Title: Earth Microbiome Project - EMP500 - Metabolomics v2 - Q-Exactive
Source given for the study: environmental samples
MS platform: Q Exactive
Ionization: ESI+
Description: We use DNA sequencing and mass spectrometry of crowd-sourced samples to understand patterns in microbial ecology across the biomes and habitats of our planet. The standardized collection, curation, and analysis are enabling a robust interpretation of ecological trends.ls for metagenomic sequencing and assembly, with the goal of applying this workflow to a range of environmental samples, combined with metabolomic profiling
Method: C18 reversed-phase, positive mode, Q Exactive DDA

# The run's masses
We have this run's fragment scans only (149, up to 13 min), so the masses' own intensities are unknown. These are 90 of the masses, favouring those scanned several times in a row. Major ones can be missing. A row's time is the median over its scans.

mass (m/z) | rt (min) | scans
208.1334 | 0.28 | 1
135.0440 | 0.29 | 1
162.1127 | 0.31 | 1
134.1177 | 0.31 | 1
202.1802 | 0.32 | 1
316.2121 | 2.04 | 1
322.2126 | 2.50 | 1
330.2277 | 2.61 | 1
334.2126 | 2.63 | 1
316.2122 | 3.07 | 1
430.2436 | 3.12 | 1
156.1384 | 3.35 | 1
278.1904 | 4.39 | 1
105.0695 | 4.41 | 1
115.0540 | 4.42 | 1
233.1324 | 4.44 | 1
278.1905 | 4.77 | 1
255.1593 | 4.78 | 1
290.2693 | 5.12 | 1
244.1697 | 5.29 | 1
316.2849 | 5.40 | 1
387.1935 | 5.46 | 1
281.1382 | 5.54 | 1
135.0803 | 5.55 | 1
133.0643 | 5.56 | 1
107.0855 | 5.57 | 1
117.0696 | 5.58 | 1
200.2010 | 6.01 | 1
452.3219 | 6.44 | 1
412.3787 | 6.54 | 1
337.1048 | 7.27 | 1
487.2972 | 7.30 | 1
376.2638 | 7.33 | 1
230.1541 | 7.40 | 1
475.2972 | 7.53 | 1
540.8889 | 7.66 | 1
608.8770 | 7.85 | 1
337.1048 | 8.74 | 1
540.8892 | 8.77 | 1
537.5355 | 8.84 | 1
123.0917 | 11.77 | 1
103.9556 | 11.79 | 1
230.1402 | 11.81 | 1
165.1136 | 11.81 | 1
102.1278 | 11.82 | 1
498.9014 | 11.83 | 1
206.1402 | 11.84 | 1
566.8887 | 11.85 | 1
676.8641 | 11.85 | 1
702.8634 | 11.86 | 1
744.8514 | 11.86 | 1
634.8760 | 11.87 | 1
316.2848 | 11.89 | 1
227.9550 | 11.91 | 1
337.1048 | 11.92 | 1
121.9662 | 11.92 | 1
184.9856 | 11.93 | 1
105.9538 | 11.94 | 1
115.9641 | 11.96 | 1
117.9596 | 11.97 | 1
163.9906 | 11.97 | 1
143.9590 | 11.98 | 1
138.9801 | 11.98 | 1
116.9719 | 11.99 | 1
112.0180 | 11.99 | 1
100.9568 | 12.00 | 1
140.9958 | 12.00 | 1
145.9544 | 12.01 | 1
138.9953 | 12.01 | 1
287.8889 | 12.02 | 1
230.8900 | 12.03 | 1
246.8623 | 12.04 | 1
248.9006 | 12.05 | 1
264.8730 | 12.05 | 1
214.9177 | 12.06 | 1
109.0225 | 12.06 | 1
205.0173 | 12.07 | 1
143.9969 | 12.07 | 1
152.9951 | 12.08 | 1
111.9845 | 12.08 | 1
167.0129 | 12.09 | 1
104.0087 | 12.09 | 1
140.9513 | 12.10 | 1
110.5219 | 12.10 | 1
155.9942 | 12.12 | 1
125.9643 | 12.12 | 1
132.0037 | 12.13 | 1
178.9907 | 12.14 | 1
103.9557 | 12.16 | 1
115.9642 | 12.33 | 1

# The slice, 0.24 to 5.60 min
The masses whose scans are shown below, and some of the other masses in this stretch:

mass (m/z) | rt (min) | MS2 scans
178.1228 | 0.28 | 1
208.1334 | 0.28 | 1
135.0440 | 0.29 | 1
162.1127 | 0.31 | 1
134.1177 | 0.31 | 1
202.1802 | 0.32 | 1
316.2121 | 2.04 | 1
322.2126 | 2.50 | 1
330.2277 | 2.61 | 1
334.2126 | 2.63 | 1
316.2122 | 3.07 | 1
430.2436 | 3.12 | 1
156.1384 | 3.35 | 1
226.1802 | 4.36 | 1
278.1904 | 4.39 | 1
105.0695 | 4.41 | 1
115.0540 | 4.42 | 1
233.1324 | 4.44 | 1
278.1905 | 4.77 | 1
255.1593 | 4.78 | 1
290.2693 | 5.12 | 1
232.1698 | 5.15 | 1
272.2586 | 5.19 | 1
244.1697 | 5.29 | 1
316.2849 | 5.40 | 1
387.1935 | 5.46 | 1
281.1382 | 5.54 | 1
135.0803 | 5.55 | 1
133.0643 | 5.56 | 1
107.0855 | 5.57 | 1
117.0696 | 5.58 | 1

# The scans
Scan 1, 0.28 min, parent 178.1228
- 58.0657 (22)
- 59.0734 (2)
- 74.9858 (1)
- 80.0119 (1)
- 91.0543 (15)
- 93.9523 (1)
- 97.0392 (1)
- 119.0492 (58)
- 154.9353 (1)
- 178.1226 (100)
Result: Composition C11H16NO+; not identified further. Class: Benzene and substituted derivatives.
Candidates for C11H16NO [M]+, with the chance of each: (3-formylphenyl)methyl-trimethylazanium, C[N+](C)(C)Cc1cccc(C=O)c1 (0.34); (2-formylphenyl)methyl-trimethylazanium, C[N+](C)(C)Cc1ccccc1C=O (0.27); trimethyl(phenacyl)azanium, C[N+](C)(C)CC(=O)c1ccccc1 (0.16); (4-formylphenyl)methyl-trimethylazanium, C[N+](C)(C)Cc1ccc(C=O)cc1 (0.04); something else (0.19)
Assigned peaks: 178.1226 = precursor; 119.0492 = C8H7O+; 91.0543 = C7H7+; 58.0657 = C3H8N+

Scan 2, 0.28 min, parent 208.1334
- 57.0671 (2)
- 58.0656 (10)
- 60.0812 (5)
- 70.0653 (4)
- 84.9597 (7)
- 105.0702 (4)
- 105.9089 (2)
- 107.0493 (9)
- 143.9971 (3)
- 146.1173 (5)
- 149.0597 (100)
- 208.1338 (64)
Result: Composition C12H18NO2+; not identified further.
Assigned peaks: 208.1338 = precursor; 149.0597 = C9H9O2+; 107.0493 = C7H7O+; 60.0812 = C3H10N+; 58.0656 = C3H8N+

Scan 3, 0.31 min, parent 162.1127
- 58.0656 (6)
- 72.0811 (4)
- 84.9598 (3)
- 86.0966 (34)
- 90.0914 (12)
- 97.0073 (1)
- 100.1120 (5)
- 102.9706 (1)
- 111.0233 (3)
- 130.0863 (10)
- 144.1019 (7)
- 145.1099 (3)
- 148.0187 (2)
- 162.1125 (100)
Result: Composition C7H16NO3+; not identified further.
Assigned peaks: 162.1125 = precursor; 144.1019 = C7H14NO2+; 130.0863 = C6H12NO2+; 100.1120 = C6H14N+; 90.0914 = C4H12NO+; 86.0966 = C5H12N+; 72.0811 = C4H10N+; 58.0656 = C3H8N+

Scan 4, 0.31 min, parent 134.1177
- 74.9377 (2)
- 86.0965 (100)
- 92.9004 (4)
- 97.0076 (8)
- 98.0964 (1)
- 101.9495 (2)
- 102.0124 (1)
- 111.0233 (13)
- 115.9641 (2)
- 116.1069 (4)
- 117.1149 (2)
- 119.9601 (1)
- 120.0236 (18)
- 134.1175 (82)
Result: Composition C6H16NO2+; not identified further.
Assigned peaks: 134.1175 = precursor; 86.0965 = C5H12N+

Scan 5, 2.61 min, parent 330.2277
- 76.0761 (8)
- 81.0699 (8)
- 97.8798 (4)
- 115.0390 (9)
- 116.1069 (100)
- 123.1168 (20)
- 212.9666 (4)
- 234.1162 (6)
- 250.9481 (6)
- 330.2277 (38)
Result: Likely formula C17H31NO5 ([M+H]+, ion C17H32NO5+).
Candidates for C17H31NO5 [M+H]+, with the chance of each: COCCN1C(C)(C)CC(OC(=O)CCCC(=O)O)CC1(C)C (in silico) (0.09); COCCN1C(C)(C)CC(OC(=O)CCC(=O)OC)CC1(C)C (in silico) (0.06); something else (0.85)
Assigned peaks: 330.2277 = precursor; 123.1168 = C9H15+; 116.1069 = C6H14NO+; 115.0390 = C5H7O3+; 81.0699 = C6H9+; 76.0761 = C3H10NO+

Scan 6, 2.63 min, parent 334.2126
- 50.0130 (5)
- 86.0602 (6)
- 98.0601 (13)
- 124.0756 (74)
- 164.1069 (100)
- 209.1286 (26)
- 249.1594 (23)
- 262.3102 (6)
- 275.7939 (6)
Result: Likely formula C18H27N3O3 ([M+H]+, ion C18H28N3O3+).
Candidates for C18H27N3O3 [M+H]+, with the chance of each: O=C1CCCN1C=CCC(CCN1CCCC1=O)N1CCCC1=O (in silico) (0.07); O=C1CCCN1C1CC(N2CCCC2=O)CC(N2CCCC2=O)C1 (in silico) (0.03); something else (0.90)
Assigned peaks: 249.1594 = C14H21N2O2+; 209.1286 = C11H17N2O2+; 164.1069 = C10H14NO+; 124.0756 = C7H10NO+; 98.0601 = C5H8NO+; 86.0602 = C4H8NO+

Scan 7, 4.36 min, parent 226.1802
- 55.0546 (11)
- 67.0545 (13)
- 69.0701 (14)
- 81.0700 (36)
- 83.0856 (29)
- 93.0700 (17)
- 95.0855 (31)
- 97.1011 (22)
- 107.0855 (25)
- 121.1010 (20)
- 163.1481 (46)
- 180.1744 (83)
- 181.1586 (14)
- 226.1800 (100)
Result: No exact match. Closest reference: FA 13:1;O2 ([M+H-H2O]+ 227.1642), shifted by -0.9840 (+HN -O). That gives C13H24NO2+. Likely change: O replaced by NH (such as acid to amide). The link is tentative.
Assigned peaks: 226.1800 = precursor; 181.1586 = C12H21O+; 180.1744 = C12H22N+; 163.1481 = C12H19+; 121.1010 = C9H13+; 107.0855 = C8H11+; 97.1011 = C7H13+; 95.0855 = C7H11+; 93.0700 = C7H9+; 83.0856 = C6H11+; 81.0700 = C6H9+; 69.0701 = C5H9+; 67.0545 = C5H7+; 55.0546 = C4H7+

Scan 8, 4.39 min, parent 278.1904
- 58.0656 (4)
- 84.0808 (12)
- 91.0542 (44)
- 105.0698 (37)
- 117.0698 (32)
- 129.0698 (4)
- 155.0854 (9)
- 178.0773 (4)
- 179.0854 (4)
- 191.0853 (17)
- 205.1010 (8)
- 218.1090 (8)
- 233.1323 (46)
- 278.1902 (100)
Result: Amitriptyline, C20H23N, [M+H]+, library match (level 2). SMILES CN(C)CCC=C1c2ccccc2CCc2ccccc21 Isomers are not excluded. Belongs to Benzenoids > Dibenzocycloheptenes.
Assigned peaks: 278.1902 = precursor; 233.1323 = C18H17+; 218.1090 = C17H14+•; 205.1010 = C16H13+ from *C=C1c2ccccc2CCc2ccccc21; 191.0853 = C15H11+; 179.0854 = C14H11+; 155.0854 = C12H11+; 129.0698 = C10H9+; 117.0698 = C9H9+; 105.0698 = C8H9+; 91.0542 = C7H7+ benzyl/tropylium; 84.0808 = C5H10N+; 58.0656 = C3H8N+ dimethyliminium

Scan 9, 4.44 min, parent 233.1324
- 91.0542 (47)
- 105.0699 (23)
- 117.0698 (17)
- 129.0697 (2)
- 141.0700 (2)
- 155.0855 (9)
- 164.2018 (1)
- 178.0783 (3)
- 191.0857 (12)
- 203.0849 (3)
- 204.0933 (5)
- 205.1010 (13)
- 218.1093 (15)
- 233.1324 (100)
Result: Composition C18H17+; not identified further.
Assigned peaks: 233.1324 = precursor; 218.1093 = C17H14+•; 205.1010 = C16H13+; 204.0933 = C16H12+•; 203.0849 = C16H11+; 191.0857 = C15H11+; 155.0855 = C12H11+; 129.0697 = C10H9+; 117.0698 = C9H9+; 105.0699 = C8H9+; 91.0542 = C7H7+

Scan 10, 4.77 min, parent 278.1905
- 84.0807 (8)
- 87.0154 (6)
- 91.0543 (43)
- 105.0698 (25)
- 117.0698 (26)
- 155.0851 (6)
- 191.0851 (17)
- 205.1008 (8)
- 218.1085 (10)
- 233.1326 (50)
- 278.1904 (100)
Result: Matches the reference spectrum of Amitriptyline. Formula C20H23N, ion [M+H]+, structure CN(C)CCC=C1c2ccccc2CCc2ccccc21. Belongs to Dibenzocycloheptenes.
Assigned peaks: 278.1904 = precursor; 233.1326 = C18H17+; 218.1085 = C17H14+•; 205.1008 = C16H13+ from *C=C1c2ccccc2CCc2ccccc21; 191.0851 = C15H11+; 155.0851 = C12H11+; 117.0698 = C9H9+; 105.0698 = C8H9+; 91.0543 = C7H7+ benzyl/tropylium; 84.0807 = C5H10N+

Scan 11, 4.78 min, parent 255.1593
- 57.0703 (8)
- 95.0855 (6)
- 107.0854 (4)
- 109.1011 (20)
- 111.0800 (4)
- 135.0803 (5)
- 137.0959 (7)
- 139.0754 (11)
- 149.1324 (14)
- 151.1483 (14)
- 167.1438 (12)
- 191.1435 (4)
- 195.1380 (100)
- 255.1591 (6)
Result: Likely formula C14H22O4 ([M+H]+, ion C14H23O4+).
Assigned peaks: 255.1591 = precursor; 195.1380 = C12H19O2+; 191.1435 = C13H19O+; 167.1438 = C11H19O+; 151.1483 = C11H19+; 149.1324 = C11H17+; 139.0754 = C8H11O2+; 137.0959 = C9H13O+; 135.0803 = C9H11O+; 109.1011 = C8H13+; 95.0855 = C7H11+; 57.0703 = C4H9+

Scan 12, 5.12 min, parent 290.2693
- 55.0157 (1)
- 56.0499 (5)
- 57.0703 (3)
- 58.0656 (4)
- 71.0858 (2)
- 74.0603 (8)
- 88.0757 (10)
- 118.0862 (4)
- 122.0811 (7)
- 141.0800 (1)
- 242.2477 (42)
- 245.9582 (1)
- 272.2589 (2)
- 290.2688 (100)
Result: Likely formula C16H35NO3 ([M+H]+, ion C16H36NO3+). Class: Organonitrogen compounds.
Candidates for C16H35NO3 [M+H]+, with the chance of each: N,N-bis(2-hydroxyethyl)dodecan-1-amine oxide, CCCCCCCCCCCC[N+]([O-])(CCO)CCO (0.49); something else (0.51)
Assigned peaks: 290.2688 = precursor; 272.2589 = C16H34NO2+; 242.2477 = C15H32NO+; 122.0811 = C4H12NO3+; 118.0862 = C5H12NO2+; 88.0757 = C4H10NO+; 74.0603 = C3H8NO+; 71.0858 = C5H11+; 58.0656 = C3H8N+; 57.0703 = C4H9+; 56.0499 = C3H6N+

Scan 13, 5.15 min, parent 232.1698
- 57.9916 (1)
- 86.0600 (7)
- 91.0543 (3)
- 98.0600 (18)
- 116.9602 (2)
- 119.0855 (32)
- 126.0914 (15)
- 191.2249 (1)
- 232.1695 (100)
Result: Likely formula C15H21NO ([M+H]+, ion C15H22NO+). Class: Benzene and substituted derivatives.
Assigned peaks: 232.1695 = precursor; 126.0914 = C7H12NO+; 119.0855 = C9H11+; 98.0600 = C5H8NO+; 91.0543 = C7H7+; 86.0600 = C4H8NO+

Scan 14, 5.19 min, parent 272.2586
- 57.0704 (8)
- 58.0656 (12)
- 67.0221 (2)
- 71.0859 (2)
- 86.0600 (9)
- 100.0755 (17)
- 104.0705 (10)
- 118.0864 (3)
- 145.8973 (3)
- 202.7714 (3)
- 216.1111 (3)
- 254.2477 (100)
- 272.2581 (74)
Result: Likely formula C16H33NO2 ([M+H]+, ion C16H34NO2+).
Candidates for C16H33NO2 [M+H]+, with the chance of each: CCCCCCCCCCCCN1CCOC(O)C1 (in silico) (0.11); something else (0.89)
Assigned peaks: 272.2581 = precursor; 254.2477 = C16H32NO+; 104.0705 = C4H10NO2+; 100.0755 = C5H10NO+; 86.0600 = C4H8NO+; 58.0656 = C3H8N+; 57.0704 = C4H9+

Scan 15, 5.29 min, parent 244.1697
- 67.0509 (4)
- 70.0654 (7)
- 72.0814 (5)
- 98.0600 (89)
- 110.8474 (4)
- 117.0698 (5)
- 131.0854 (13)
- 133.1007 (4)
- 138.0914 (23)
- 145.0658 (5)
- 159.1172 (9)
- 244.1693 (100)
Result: Tentative composition C16H22NO+.
Assigned peaks: 244.1693 = precursor; 159.1172 = C12H15+; 138.0914 = C8H12NO+; 133.1007 = C10H13+; 131.0854 = C10H11+; 117.0698 = C9H9+; 98.0600 = C5H8NO+; 72.0814 = C4H10N+; 70.0654 = C4H8N+

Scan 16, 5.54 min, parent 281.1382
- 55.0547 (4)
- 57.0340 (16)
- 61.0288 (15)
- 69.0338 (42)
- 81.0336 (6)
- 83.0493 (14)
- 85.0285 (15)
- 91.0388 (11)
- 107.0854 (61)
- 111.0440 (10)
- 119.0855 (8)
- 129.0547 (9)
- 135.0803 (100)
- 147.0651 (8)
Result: Composition C15H21O5+; not identified further.
Candidates for C15H22O6 [M+H-H2O]+, with the chance of each: Cc1ccc(C2OC(CO)C(O)C(C(O)CO)O2)cc1C (0.27); Cc1ccc(C2OCC(O)C(C(O)C(O)CO)O2)cc1C (0.09); Cc1ccc(C2OCC(O)C(C(O)C(O)CO)O2)c(C)c1 (0.07); something else (0.57)
Assigned peaks: 147.0651 = C6H11O4+; 135.0803 = C9H11O+; 129.0547 = C6H9O3+; 119.0855 = C9H11+; 111.0440 = C6H7O2+; 107.0854 = C8H11+; 91.0388 = C3H7O3+; 85.0285 = C4H5O2+; 83.0493 = C5H7O+; 81.0336 = C5H5O+; 69.0338 = C4H5O+; 61.0288 = C2H5O2+; 57.0340 = C3H5O+; 55.0547 = C4H7+

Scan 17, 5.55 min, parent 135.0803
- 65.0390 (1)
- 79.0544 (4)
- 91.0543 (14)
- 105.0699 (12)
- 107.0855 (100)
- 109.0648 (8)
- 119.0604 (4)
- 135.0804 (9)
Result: Composition C9H11O+; not identified further. Class: Benzene and substituted derivatives.
Assigned peaks: 135.0804 = precursor; 109.0648 = C7H9O+; 107.0855 = C8H11+; 105.0699 = C8H9+; 91.0543 = C7H7+; 79.0544 = C6H7+

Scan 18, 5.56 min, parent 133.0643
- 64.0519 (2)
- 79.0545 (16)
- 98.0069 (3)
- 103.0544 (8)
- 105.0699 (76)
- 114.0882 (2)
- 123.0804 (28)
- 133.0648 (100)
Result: Composition C9H9O+; not identified further.
Assigned peaks: 133.0648 = precursor; 105.0699 = C8H9+; 103.0544 = C8H7+; 79.0545 = C6H7+

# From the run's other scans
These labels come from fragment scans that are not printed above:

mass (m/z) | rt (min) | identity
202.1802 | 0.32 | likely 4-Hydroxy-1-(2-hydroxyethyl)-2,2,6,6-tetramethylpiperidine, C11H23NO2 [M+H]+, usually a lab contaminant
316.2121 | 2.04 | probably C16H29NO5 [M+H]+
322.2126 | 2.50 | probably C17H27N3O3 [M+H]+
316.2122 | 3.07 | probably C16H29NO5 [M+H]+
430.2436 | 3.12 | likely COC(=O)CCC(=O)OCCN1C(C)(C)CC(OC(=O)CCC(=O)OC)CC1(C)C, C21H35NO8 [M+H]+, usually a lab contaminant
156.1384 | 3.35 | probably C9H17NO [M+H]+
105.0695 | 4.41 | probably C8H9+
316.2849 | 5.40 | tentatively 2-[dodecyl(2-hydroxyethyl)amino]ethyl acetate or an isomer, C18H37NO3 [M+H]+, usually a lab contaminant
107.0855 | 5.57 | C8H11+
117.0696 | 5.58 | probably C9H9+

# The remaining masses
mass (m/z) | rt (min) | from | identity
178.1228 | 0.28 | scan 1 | C11H16NO+
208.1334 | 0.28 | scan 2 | C12H18NO2+
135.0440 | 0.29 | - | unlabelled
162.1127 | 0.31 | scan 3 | C7H16NO3+
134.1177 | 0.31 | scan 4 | C6H16NO2+
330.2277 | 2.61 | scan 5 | probably C17H31NO5 [M+H]+
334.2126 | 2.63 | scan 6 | probably C18H27N3O3 [M+H]+
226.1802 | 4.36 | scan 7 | C13H24NO2+
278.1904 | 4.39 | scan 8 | putatively Amitriptyline, C20H23N [M+H]+
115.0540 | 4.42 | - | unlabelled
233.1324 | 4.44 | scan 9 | C18H17+
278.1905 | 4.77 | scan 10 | putatively Amitriptyline, C20H23N [M+H]+
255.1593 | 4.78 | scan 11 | probably C14H22O4 [M+H]+
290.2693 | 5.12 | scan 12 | probably C16H35NO3 [M+H]+
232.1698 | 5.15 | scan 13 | probably C15H21NO [M+H]+
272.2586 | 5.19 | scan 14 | probably C16H33NO2 [M+H]+
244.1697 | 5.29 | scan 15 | tentatively C16H22NO+
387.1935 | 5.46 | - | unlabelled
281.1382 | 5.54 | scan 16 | C15H21O5+
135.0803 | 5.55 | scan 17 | C9H11O+
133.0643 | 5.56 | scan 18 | C9H9O+